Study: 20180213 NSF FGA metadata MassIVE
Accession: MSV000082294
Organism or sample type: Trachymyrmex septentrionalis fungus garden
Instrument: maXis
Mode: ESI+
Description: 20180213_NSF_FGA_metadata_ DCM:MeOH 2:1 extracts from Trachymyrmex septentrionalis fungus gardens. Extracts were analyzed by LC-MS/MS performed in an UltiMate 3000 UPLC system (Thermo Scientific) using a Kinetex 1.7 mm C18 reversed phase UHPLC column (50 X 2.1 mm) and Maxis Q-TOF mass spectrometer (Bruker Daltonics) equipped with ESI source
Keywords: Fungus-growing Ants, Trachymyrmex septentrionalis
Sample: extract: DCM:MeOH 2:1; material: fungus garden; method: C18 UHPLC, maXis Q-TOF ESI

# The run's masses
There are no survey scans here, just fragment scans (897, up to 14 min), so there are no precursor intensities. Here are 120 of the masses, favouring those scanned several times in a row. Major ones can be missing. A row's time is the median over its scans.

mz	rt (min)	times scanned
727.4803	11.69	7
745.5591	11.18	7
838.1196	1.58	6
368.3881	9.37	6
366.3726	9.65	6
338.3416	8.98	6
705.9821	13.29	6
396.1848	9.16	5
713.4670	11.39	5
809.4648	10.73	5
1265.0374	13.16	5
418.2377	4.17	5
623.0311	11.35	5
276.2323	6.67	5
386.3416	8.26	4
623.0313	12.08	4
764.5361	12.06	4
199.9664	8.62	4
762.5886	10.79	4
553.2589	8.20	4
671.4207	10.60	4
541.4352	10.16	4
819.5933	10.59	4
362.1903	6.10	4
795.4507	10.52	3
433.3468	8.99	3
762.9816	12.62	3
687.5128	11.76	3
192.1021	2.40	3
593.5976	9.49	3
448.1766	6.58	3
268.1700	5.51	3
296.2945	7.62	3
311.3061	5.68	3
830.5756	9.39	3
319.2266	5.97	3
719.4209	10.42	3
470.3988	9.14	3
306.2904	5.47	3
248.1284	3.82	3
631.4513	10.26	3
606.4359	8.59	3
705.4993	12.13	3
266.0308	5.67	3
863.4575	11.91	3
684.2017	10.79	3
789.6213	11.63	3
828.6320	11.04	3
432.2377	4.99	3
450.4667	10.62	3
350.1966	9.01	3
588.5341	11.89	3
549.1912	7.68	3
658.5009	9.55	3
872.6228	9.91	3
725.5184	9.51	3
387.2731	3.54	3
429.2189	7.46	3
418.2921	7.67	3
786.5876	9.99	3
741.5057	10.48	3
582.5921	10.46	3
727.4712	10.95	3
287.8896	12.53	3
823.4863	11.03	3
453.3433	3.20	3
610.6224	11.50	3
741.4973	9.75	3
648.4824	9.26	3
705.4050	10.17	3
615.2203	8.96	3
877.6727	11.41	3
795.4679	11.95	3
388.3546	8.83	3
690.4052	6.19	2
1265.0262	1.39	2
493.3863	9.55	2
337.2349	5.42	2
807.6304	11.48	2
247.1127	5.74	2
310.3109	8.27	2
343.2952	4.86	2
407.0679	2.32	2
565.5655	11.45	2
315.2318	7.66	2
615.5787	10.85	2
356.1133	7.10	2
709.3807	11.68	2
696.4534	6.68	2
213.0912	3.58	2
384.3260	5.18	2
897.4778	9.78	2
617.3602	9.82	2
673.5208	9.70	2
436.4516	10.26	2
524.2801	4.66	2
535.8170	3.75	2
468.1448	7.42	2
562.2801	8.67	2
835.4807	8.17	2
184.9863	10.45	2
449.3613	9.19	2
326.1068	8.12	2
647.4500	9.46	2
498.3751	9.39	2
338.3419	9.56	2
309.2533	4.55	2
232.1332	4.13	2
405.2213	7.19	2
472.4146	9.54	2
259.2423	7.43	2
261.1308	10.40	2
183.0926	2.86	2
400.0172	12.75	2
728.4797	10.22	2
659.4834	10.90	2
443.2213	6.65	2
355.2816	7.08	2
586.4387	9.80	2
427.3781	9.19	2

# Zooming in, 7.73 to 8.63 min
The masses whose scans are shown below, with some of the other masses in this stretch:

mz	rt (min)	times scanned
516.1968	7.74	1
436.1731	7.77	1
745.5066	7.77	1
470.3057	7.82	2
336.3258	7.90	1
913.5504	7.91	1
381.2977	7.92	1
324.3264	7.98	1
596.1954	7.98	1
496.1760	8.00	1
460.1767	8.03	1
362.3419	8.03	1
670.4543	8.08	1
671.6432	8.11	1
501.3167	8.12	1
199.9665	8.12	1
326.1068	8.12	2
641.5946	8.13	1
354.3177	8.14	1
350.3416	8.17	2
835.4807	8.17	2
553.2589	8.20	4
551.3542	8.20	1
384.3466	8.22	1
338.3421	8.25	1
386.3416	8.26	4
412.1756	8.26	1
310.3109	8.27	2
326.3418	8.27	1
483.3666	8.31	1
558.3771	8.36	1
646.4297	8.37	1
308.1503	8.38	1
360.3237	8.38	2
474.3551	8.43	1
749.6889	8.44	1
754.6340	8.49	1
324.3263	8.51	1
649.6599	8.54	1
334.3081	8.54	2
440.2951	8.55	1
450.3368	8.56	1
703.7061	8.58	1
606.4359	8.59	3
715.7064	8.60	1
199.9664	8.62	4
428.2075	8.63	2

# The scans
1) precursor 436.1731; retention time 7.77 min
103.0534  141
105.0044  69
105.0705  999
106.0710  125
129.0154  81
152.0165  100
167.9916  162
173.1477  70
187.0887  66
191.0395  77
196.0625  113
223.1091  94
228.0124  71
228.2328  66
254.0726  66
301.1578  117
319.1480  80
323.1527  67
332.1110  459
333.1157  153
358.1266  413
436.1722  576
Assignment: Neutral losses: C6H6 to 358.1266. By mass alone: 105.0705 C8H9+.

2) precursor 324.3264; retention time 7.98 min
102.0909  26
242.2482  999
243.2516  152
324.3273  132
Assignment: Likely formula C21H41NO ([M+H]+, ion C21H42NO+).
Possible structures for C21H41NO [M+H]+ (probability):
CCCCCCCCCCCCCCC(=O)NC1CCCCC1 (in silico) 23%
none of these 77%
Peak formulas, by exact mass:
324.3273 = C21H42NO+ precursor
242.2482 = C15H32NO+ (C6H10 lost)

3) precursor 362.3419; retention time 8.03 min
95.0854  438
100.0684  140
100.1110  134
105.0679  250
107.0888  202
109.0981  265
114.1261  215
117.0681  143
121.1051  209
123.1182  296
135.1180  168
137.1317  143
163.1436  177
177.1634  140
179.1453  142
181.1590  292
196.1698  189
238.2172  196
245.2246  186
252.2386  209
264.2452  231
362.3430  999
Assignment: Tentative composition C24H44NO+.

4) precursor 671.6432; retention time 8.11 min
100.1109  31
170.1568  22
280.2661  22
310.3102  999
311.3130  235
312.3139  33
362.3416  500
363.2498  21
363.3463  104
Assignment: Ranked ion formulas (unconfirmed): C44H83N2O2+ 0.69. Assuming C44H83N2O2+: assigned ions: 362.3416 C24H44NO+, 310.3102 C20H40NO+.

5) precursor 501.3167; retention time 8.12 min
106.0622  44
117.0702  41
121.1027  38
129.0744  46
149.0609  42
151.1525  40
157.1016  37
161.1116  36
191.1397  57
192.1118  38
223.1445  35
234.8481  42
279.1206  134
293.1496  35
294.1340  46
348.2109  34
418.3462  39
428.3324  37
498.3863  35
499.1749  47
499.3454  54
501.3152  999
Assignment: By mass alone: 157.1016 C12H13+, 117.0702 C9H9+.

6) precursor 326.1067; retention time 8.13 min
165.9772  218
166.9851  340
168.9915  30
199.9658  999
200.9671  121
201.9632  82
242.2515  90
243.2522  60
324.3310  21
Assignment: Tentative composition C16H24NS3+.
Peak formulas, by exact mass:
199.9658 = C7H6NS3+ (C9H18 lost)
165.9772 = C7H4NS2+ (C9H20S lost)

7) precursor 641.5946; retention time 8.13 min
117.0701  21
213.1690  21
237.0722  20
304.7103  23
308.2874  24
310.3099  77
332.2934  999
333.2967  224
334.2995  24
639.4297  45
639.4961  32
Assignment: Ion formula C40H78N2NaO2+; adduct and structure open. A better scan would help confirm this.
Peak formulas, by exact mass:
310.3099 = C20H40NO+

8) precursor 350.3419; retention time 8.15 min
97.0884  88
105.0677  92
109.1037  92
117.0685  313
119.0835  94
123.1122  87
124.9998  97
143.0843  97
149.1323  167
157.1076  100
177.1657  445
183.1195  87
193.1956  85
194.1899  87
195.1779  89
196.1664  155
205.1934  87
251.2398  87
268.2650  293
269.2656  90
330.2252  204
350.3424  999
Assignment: By mass alone: 149.1323 C11H17+.

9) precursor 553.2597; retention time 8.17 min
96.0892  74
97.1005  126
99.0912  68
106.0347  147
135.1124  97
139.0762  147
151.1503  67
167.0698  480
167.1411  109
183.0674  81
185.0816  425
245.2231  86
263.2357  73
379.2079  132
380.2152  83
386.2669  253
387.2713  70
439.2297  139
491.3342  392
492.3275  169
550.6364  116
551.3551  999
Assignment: By mass alone: 99.0912 C5H11N2+, 97.1005 C7H13+.

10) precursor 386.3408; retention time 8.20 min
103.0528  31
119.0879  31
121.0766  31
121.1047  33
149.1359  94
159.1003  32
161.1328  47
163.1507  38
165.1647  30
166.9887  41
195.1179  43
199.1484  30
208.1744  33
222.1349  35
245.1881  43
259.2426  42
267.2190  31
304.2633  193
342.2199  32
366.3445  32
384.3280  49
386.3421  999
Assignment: Tentative composition C26H44NO+.

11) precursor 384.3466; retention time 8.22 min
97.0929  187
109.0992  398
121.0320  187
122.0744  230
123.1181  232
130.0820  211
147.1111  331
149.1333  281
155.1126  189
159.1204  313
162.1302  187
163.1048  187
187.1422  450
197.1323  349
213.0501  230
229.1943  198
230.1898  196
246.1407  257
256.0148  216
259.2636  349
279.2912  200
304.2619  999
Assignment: Tentative composition C23H46NO3+. Some main peaks are unassigned, so the spectrum may be mixed.

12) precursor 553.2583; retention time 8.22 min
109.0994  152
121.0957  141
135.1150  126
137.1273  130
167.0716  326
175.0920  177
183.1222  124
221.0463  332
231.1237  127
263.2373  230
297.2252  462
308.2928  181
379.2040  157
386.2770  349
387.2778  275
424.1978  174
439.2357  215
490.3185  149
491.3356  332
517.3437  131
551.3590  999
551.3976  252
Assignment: By mass alone: 121.0957 C4H13N2O2+.

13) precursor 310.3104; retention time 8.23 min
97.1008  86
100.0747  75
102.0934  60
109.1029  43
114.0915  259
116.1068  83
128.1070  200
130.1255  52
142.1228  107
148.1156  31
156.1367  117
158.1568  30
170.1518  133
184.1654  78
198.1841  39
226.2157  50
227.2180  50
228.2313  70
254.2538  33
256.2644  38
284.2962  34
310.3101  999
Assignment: Likely formula C20H39NO ([M+H]+, ion C20H40NO+).
Peak formulas, by exact mass:
310.3101 = C20H40NO+ precursor
284.2962 = C18H38NO+ (C2H2 lost)
256.2644 = C16H34NO+ (C4H6 lost)
228.2313 = C14H30NO+ (C6H10 lost)
226.2157 = C14H28NO+ (C6H12 lost)
198.1841 = C12H24NO+ (C8H16 lost)
156.1367 = C9H18NO+ (C11H22 lost)
142.1228 = C8H16NO+ (C12H24 lost)
128.1070 = C7H14NO+ (C13H26 lost)
116.1068 = C6H14NO+ (C14H26 lost)
114.0915 = C6H12NO+ (C14H28 lost)
100.0747 = C5H10NO+
97.1008 = C7H13+

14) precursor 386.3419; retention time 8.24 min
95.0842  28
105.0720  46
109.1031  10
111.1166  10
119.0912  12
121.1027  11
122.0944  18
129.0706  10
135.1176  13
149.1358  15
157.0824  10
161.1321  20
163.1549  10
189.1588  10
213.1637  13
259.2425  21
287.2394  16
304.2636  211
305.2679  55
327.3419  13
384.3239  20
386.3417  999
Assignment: Tentative composition C26H44NO+.
Peak formulas, by exact mass:
386.3417 = C26H44NO+ precursor
304.2636 = C20H34NO+ (C6H10 lost)
259.2425 = C19H31+ (C7H13NO lost)
213.1637 = C16H21+ (C10H23NO lost)
161.1321 = C12H17+
135.1176 = C10H15+
129.0706 = C10H9+
111.1166 = C8H15+
95.0842 = C7H11+

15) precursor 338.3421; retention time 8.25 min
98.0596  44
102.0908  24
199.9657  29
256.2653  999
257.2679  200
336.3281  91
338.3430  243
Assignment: Ion formula C22H44NO+; adduct and structure open. A better scan would help confirm this.

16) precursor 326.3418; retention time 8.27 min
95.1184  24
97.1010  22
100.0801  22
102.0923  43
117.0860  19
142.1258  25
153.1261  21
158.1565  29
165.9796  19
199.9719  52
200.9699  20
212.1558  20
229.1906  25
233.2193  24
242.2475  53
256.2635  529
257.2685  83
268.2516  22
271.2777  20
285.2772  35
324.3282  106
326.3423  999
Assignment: [M+H]+ of C21H43NO; a weak lead is amylamine-C16:0, CCCCCCCCCCCCCCCC(=O)NCCCCC or something close to it. Class: Fatty Acyls.
Peak formulas, by exact mass:
326.3423 = C21H44NO+ precursor
256.2635 = C16H34NO+ (C5H10 lost)
242.2475 = C15H32NO+ (C6H12 lost)
153.1261 = C10H17O+
102.0923 = C5H12NO+
97.1010 = C7H13+

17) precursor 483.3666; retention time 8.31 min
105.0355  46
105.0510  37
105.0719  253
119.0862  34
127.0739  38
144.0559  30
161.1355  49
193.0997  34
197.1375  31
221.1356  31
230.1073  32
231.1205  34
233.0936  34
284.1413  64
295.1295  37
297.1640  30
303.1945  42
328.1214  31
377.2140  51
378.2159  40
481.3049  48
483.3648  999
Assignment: By mass alone: 119.0862 C9H11+.

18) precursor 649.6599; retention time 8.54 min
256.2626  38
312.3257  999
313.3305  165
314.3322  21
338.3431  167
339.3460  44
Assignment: Tentative composition C42H85N2O2+. Class: Fatty Acyls.
Peak formulas, by exact mass:
338.3431 = C22H44NO+
312.3257 = C20H42NO+

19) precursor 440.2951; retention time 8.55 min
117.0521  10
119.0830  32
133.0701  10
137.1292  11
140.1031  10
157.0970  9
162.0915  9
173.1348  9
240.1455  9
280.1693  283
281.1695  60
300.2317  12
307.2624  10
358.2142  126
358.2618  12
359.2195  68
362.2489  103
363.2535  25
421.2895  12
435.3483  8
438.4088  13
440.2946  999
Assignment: Tentatively CC(C)(c1ccccc1)c1cc(C=NC2CCCCC2)c(O)c(C(C)(C)c2ccccc2)c1 (C31H37NO, [M+H]+). Class: Benzene and substituted derivatives.
Possible structures for C31H37NO [M+H]+ (probability):
CC(C)(c1ccccc1)c1cc(C=NC2CCCCC2)c(O)c(C(C)(C)c2ccccc2)c1 52%
none of these 48%
Peak formulas, by exact mass:
440.2946 = C31H38NO+ precursor
362.2489 = C25H32NO+ (C6H6 lost)
358.2142 = C25H28NO+ (C6H10 lost)
300.2317 = C20H30NO+ (C11H8 lost)
280.1693 = C19H22NO+ (C12H16 lost)

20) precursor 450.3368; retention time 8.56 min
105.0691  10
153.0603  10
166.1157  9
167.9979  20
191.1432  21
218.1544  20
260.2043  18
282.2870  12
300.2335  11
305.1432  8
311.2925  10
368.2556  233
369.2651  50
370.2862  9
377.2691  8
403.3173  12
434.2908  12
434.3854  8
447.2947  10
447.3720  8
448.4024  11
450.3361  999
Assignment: Ranked ion formulas (unconfirmed): C30H44NO2+ 0.66. Top candidate: [M+H]+ of C30H43NO2. Assuming C30H44NO2+: fragment formulas: 368.2556 C24H34NO2+, 311.2925 C20H39O2+, 300.2335 C20H30NO+, 218.1544 C14H20NO+, 191.1432 C13H19O+, 105.0691 C8H9+.

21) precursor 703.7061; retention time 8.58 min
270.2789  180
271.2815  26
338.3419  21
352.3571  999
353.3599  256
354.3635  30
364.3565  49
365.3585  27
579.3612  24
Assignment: Tentative composition C46H91N2O2+. Another ion of the same compound would help confirm this.
Peak formulas, by exact mass:
364.3565 = C24H46NO+
352.3571 = C23H46NO+
270.2789 = C17H36NO+

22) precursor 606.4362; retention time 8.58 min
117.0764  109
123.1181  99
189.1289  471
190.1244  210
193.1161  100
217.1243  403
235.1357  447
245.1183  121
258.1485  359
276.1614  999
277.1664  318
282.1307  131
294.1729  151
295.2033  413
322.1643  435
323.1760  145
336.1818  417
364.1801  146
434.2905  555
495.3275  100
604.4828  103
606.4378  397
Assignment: Ranked ion formulas (unconfirmed): C32H64NO7S+ 0.14.

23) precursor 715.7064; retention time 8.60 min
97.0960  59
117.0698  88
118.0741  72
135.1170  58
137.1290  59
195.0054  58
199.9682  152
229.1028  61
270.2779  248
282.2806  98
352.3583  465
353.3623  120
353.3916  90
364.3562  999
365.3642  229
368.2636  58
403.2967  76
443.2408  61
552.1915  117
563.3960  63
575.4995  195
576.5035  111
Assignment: Ranked ion formulas (unconfirmed): C47H91N2O2+ 0.55. Assuming C47H91N2O2+: fragment formulas: 364.3562 C24H46NO+, 352.3583 C23H46NO+, 282.2806 C18H36NO+, 270.2779 C17H36NO+, 135.1170 C10H15+, 117.0698 C9H9+.

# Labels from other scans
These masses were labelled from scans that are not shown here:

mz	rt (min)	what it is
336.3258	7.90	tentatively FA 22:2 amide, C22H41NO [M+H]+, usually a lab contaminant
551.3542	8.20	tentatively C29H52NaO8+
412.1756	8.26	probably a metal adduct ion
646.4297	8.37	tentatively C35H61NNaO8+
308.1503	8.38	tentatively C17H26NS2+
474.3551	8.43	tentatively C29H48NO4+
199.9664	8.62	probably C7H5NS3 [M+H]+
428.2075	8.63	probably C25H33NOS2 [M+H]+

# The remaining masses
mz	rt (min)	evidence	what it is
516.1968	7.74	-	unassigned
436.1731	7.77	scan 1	unassigned
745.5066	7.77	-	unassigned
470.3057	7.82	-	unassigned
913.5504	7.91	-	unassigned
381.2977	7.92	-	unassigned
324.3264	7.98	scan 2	probably C21H41NO [M+H]+
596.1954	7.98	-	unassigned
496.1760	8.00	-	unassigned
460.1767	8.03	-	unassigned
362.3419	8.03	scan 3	tentatively C24H44NO+
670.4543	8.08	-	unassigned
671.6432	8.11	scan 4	unassigned
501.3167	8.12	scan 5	unassigned
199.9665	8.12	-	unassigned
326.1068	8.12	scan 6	tentatively C16H24NS3+
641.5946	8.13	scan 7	probably C40H78N2NaO2+
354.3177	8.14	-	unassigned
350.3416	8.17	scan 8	unassigned
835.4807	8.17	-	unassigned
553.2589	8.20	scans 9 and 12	unassigned
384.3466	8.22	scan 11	tentatively C23H46NO3+ (the spectrum may be mixed)
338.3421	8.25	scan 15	probably C22H44NO+
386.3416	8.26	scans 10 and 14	tentatively C26H44NO+
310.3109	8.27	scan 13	probably C20H39NO [M+H]+
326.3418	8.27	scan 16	tentatively amylamine-C16:0 or an isomer, C21H43NO [M+H]+, usually a lab contaminant
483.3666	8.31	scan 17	unassigned
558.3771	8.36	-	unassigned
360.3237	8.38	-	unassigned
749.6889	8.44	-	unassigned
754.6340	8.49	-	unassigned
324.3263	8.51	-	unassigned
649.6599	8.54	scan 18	tentatively C42H85N2O2+
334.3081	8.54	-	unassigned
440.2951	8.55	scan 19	tentatively CC(C)(c1ccccc1)c1cc(C=NC2CCCCC2)c(O)c(C(C)(C)c2ccccc2)c1, C31H37NO [M+H]+, usually a lab contaminant
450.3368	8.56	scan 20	unassigned
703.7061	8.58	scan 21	tentatively C46H91N2O2+
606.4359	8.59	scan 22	unassigned
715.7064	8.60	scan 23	unassigned